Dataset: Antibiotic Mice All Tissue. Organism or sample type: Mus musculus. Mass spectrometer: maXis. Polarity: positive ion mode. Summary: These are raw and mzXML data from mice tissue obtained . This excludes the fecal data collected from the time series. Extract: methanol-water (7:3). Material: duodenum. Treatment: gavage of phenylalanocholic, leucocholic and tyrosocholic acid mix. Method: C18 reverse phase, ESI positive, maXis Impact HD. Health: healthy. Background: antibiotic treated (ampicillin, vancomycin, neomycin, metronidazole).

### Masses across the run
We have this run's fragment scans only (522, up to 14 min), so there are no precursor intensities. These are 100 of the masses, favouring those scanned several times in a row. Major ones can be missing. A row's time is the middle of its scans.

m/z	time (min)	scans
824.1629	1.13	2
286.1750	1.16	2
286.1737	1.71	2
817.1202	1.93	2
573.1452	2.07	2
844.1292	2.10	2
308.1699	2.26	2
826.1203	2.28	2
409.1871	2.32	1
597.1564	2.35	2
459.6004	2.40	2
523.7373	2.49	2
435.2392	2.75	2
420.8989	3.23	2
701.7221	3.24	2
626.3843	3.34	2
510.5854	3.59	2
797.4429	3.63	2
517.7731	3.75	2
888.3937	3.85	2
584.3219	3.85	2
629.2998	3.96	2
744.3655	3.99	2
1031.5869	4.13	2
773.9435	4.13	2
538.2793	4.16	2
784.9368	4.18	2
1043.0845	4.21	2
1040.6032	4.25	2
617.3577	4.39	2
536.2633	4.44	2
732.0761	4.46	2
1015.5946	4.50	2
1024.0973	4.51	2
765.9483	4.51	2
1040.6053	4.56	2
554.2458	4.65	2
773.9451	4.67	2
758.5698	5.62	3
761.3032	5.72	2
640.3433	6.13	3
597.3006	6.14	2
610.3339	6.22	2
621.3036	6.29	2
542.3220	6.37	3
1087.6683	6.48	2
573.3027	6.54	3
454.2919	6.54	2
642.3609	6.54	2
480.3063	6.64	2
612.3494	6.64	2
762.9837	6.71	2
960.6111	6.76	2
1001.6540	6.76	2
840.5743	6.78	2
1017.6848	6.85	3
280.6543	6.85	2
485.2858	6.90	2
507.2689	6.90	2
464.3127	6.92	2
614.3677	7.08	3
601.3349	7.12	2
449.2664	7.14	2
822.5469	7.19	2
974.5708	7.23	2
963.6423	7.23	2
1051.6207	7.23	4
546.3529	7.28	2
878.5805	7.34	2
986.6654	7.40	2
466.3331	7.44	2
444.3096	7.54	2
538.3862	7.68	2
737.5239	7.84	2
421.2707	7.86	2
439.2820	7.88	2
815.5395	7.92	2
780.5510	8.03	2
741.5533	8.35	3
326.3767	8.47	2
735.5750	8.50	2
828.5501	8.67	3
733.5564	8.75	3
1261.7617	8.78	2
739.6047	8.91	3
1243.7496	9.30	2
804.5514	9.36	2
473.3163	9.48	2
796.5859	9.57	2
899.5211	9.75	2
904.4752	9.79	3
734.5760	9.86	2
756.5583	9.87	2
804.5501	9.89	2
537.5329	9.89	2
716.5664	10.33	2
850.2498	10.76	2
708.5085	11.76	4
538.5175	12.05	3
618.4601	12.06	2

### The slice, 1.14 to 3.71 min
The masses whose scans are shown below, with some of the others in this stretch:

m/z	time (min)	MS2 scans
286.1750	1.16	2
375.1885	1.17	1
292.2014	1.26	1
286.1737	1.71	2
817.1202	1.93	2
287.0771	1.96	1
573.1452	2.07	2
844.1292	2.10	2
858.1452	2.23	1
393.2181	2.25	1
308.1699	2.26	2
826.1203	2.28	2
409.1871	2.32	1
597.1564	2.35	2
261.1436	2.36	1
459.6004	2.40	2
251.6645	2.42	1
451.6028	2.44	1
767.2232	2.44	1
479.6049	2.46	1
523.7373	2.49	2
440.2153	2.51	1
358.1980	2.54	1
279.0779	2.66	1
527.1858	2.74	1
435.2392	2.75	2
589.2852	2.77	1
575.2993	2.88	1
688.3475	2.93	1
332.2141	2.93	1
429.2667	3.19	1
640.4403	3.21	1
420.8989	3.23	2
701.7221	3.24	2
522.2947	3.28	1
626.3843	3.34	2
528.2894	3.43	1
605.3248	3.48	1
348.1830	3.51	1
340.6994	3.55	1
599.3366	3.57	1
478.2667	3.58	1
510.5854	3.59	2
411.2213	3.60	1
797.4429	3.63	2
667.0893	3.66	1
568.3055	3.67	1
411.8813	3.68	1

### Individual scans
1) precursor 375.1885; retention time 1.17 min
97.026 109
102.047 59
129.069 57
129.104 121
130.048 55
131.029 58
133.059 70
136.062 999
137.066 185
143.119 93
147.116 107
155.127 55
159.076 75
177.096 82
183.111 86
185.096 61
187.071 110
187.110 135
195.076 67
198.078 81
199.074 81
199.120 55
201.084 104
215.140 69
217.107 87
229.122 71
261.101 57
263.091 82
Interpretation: Best ion formula, uncertain: C15H27N4O7+. The call may need more than this one scan.
Peak assignments:
m/z 129.069 C10H9+
m/z 133.059 C4H9N2O3+
m/z 136.062 C4H10NO4+
m/z 143.119 C7H15N2O+
m/z 147.116 C11H15+
m/z 159.076 C6H11N2O3+
m/z 177.096 C5H13N4O3+
m/z 183.111 C9H15N2O2+
m/z 185.096 C13H13O+
m/z 187.071 C7H11N2O4+
m/z 187.110 C13H15O+
m/z 195.076 C9H11N2O3+
m/z 199.074 C13H11O2+
m/z 199.120 C8H15N4O2+
m/z 215.140 C10H19N2O3+
m/z 217.107 C10H17O5+

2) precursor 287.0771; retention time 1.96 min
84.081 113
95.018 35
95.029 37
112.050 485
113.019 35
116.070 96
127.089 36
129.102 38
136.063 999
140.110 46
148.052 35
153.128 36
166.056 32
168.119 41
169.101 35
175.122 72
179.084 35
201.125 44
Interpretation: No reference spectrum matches. Formula: undetermined. Small ions: 116.070 C5H10NO2+, 84.081 C5H10N+.

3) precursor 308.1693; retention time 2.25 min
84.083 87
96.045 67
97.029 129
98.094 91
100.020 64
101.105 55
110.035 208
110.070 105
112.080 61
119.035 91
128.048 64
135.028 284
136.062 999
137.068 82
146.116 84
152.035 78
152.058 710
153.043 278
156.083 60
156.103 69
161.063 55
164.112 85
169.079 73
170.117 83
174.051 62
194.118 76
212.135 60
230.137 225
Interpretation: Best ion formula, uncertain: C13H26NO7+. This scan alone may not settle the call.
Peak assignments:
m/z 96.045 C5H6NO+
m/z 97.029 C5H5O2+
m/z 119.035 C4H7O4+
m/z 128.048 C9H6N+
m/z 135.028 C4H7O5+
m/z 136.062 C4H10NO4+
m/z 146.116 C7H16NO2+
m/z 152.035 C7H6NO3+
m/z 156.103 C8H14NO2+
m/z 170.117 C9H16NO2+
m/z 194.118 C11H16NO2+
m/z 230.137 C11H20NO4+

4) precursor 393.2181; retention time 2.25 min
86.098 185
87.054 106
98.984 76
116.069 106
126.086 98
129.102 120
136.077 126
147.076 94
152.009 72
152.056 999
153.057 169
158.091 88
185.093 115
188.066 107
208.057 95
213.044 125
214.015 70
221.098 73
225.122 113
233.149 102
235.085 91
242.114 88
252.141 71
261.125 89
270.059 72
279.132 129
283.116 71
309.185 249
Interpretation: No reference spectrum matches. Formula: undetermined. Small ions: 87.054 C3H7N2O+, 86.098 C5H12N+. Commonly read as 86.098 (leucine or isoleucine immonium), though other structures fit.

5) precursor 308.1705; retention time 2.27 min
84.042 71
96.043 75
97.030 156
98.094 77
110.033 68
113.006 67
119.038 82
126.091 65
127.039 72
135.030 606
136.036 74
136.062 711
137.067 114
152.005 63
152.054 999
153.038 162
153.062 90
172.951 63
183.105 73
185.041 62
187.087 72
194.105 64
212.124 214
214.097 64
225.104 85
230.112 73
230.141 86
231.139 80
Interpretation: Best ion formula, uncertain: C13H26NO7+. This scan alone may not settle the call.
Peak assignments:
m/z 96.043 C5H6NO+
m/z 126.091 C7H12NO+
m/z 127.039 C6H7O3+
m/z 135.030 C4H7O5+
m/z 136.062 C4H10NO4+
m/z 152.054 C4H10NO5+
m/z 153.038 C4H9O6+

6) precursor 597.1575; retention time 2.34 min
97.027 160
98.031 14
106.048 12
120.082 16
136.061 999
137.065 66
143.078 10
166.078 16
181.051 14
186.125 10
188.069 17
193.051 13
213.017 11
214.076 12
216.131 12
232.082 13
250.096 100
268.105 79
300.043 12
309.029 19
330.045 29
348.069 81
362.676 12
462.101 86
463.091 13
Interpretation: Ion C20H26N10O10P+, likely [M+H]+ of C20H25N10O10P; structure open. Class: Purine nucleotides.
Peak assignments:
m/z 97.027 C5H5O2+
Ranked candidates for C20H25N10O10P [M+H]+:
Nc1ncnc2c1ncn2C1OC(COP(=O)(O)OC2C(CO)OC(n3cnc4c(N)ncnc43)C2O)C(O)C1O (48%)
Nc1ncnc2c1ncn2C1OC(COP(=O)(O)OC2C(O)C(CO)OC2n2cnc3c(N)ncnc32)C(O)C1O (13%)
Nc1ncnc2c1ncn2C1OC(COO)CC1OP(=O)(O)OCC1OC(n2cnc3c(N)ncnc32)C(O)C1O (3%)
something else (36%)

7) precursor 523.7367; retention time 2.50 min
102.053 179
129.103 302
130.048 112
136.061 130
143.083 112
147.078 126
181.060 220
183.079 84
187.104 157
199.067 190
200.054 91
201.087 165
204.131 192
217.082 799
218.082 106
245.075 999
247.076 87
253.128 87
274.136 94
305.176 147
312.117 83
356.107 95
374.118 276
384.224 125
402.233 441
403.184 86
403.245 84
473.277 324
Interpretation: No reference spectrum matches. Formula: undetermined. Small ions: 129.103 C6H13N2O+, 102.053 C4H8NO2+.

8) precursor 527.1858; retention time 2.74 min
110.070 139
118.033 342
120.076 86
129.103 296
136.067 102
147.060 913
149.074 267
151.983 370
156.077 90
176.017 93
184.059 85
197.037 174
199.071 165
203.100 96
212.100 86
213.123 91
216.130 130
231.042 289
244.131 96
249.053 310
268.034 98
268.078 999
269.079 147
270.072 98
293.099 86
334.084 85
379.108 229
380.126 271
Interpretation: Ion C19H35N4O9S2+, likely [M+H]+ of C19H34N4O9S2; structure open.
Peak assignments:
m/z 110.070 C5H8N3+
m/z 118.033 C4H8NOS+
m/z 120.076 C3H10N3O2+
m/z 129.103 C6H13N2O+
m/z 147.060 C5H11N2OS+
m/z 149.074 C5H13N2OS+
m/z 156.077 C6H10N3O2+
m/z 176.017 C9H6NOS+
m/z 184.059 C8H10NO4+
m/z 199.071 C8H11N2O4+
m/z 203.100 C8H15N2O4+
m/z 213.123 C10H17N2O3+
m/z 380.126 C17H22N3O5S+
Ranked candidates for C19H34N4O9S2 [M+H]+:
CC(C)(CO)C(O)C(=O)NCCC(=O)NCCSSCC(NC(=O)CCC(N)C(=O)O)C(=O)O (in silico) (21%)
something else (79%)

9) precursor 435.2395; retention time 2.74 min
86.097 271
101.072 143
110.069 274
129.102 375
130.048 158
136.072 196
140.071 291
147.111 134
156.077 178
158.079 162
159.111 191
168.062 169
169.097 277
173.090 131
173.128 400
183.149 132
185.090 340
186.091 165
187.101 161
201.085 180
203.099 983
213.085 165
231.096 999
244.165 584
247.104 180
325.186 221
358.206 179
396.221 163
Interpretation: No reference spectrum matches. Formula: undetermined. Small ions: 147.111 C6H15N2O2+, 101.072 C4H9N2O+, 86.097 C5H12N+. Commonly read as 86.097 (leucine or isoleucine immonium), though other structures fit.

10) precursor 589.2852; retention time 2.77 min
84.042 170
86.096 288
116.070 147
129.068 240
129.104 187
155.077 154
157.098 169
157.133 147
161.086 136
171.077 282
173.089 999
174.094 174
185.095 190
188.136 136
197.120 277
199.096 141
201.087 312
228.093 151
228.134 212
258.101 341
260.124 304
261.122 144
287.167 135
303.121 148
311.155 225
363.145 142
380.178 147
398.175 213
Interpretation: Ion C24H41N6O11+, likely [M+H]+ of C24H40N6O11; structure open. This scan alone may not settle the call.
Peak assignments:
m/z 86.096 C5H12N+
m/z 116.070 C5H10NO2+
m/z 129.068 C10H9+
m/z 157.098 C7H13N2O2+
m/z 157.133 C8H17N2O+
m/z 171.077 C7H11N2O3+
m/z 185.095 C13H13O+
m/z 228.134 C10H18N3O3+
m/z 260.124 C10H18N3O5+
m/z 261.122 C14H17N2O3+
m/z 287.167 C7H23N6O6+
m/z 398.175 C14H28N3O10+

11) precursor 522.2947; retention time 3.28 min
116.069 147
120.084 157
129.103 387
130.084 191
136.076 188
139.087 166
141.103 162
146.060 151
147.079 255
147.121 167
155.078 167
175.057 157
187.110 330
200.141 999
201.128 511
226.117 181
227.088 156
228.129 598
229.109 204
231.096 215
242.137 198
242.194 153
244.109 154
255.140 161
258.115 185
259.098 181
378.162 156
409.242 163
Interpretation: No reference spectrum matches. Formula: undetermined. Small ions: 129.103 C6H13N2O+, 116.069 C5H10NO2+.

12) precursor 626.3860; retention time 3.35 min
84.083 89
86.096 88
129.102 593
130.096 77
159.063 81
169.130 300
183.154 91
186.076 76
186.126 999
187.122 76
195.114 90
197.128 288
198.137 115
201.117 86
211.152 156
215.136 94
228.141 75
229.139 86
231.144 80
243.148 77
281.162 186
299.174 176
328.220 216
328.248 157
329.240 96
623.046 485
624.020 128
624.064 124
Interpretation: Best ion formula, uncertain: C29H52N7O8+. This scan alone may not settle the call.
Peak assignments:
m/z 86.096 C5H12N+
m/z 129.102 C6H13N2O+
m/z 186.126 C13H16N+
m/z 187.122 C12H15N2+
m/z 197.128 C10H17N2O2+
m/z 229.139 C8H17N6O2+
m/z 231.144 C9H19N4O3+
m/z 243.148 C15H19N2O+
m/z 329.240 C17H33N2O4+

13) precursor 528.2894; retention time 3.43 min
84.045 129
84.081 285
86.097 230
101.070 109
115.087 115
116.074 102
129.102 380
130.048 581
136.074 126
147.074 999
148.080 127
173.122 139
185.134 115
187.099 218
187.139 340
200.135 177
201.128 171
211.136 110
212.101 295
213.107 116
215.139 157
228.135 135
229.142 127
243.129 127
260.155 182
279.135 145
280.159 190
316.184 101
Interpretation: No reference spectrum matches. Formula: undetermined. Small ions: 115.087 C5H11N2O+, 101.070 C4H9N2O+, 86.097 C5H12N+, 84.081 C5H10N+, 84.045 C4H6NO+. Commonly read as 86.097 (leucine or isoleucine immonium), 84.081 (lysine or pipecolate immonium), though other structures fit.

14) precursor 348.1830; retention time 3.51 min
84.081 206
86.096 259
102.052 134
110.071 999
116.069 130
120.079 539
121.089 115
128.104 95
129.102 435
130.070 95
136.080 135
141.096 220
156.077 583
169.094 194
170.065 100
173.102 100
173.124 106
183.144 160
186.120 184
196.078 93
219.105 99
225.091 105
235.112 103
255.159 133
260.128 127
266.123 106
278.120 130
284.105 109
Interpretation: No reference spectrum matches. Formula: undetermined. Small ions: 116.069 C5H10NO2+, 86.096 C5H12N+, 84.081 C5H10N+. Commonly read as 86.096 (leucine or isoleucine immonium), 84.081 (lysine or pipecolate immonium), though other structures fit.

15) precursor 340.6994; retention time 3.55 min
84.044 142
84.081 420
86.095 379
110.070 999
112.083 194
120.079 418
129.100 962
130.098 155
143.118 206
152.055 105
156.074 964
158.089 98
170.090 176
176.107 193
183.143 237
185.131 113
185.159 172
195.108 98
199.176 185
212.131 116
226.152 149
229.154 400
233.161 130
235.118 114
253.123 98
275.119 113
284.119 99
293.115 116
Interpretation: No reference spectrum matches. Formula: undetermined. Small ions: 86.095 C5H12N+, 84.081 C5H10N+. Commonly read as 86.095 (leucine or isoleucine immonium), 84.081 (lysine or pipecolate immonium), though other structures fit.

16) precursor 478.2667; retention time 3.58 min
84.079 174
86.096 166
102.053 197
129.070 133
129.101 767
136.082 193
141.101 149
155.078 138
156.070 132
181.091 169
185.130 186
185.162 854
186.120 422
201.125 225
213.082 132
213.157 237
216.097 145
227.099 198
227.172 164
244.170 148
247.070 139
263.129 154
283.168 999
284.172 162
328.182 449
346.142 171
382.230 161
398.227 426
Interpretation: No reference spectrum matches. Formula: undetermined. Small ions: 129.070 C10H9+, 102.053 C4H8NO2+, 86.096 C5H12N+. Commonly read as 86.096 (leucine or isoleucine immonium), though other structures fit.

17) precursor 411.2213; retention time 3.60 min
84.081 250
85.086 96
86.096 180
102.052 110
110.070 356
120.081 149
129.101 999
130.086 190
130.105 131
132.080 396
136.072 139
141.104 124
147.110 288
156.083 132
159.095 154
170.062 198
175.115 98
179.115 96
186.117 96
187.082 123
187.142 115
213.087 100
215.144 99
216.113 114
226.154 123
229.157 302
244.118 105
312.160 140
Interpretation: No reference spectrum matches. Formula: undetermined. Small ions: 120.081 C8H10N+, 86.096 C5H12N+, 84.081 C5H10N+. Commonly read as 86.096 (leucine or isoleucine immonium), 84.081 (lysine or pipecolate immonium), though other structures fit.

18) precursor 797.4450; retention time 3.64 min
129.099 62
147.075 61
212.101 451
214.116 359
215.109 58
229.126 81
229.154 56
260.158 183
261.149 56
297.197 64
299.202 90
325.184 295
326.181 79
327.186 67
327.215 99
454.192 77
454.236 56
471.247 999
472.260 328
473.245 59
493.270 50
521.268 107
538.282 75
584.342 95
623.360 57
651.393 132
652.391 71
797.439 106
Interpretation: Best ion formula, uncertain: C35H61N10O11+.
Peak assignments:
m/z 261.149 C16H21O3+
m/z 651.393 C29H51N10O7+

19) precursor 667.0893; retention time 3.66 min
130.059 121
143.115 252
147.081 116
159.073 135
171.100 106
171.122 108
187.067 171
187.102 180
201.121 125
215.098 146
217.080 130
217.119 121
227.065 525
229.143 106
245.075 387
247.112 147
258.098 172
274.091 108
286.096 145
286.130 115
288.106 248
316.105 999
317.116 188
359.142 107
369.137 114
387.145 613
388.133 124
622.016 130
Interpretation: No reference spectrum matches. Formula: undetermined.

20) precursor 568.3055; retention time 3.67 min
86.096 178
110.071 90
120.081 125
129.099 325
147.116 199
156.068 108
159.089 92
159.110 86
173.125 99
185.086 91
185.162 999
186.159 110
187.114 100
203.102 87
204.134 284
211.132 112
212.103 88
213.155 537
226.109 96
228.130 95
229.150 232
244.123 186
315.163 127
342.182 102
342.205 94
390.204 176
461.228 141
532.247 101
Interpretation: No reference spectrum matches. Formula: undetermined. Small ions: 120.081 C8H10N+, 86.096 C5H12N+. Commonly read as 86.096 (leucine or isoleucine immonium), though other structures fit.

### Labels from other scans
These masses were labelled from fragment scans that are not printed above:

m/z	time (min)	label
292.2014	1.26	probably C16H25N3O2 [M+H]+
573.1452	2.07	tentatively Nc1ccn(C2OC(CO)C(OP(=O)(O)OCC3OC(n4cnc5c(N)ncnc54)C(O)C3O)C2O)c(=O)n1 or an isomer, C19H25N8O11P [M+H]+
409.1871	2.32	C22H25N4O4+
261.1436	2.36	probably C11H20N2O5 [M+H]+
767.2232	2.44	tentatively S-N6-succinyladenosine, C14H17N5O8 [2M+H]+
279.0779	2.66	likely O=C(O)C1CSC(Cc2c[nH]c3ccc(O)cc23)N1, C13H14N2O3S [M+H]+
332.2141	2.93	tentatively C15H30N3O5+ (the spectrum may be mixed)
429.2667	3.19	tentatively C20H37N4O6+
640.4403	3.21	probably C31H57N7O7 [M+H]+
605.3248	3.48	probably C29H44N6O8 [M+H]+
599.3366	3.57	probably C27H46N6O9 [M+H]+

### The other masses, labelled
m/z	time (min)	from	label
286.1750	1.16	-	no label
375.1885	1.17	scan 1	tentatively C15H27N4O7+
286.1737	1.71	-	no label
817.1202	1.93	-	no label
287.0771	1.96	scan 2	no label
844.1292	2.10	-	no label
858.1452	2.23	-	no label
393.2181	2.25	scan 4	no label
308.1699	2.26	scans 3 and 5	tentatively C13H26NO7+
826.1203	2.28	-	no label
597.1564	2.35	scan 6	probably C20H25N10O10P [M+H]+
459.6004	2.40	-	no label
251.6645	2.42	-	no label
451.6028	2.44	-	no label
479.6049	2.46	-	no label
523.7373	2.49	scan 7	no label
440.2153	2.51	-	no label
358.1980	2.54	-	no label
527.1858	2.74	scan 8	probably C19H34N4O9S2 [M+H]+
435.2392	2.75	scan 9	no label
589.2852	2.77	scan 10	probably C24H40N6O11 [M+H]+
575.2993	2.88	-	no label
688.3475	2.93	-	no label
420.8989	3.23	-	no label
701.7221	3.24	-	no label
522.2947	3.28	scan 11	no label
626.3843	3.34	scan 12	tentatively C29H52N7O8+
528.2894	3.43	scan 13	no label
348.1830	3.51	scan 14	no label
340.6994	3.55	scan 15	no label
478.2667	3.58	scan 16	no label
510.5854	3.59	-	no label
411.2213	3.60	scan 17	no label
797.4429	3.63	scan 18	tentatively C35H61N10O11+
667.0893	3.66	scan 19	no label
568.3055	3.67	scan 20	no label
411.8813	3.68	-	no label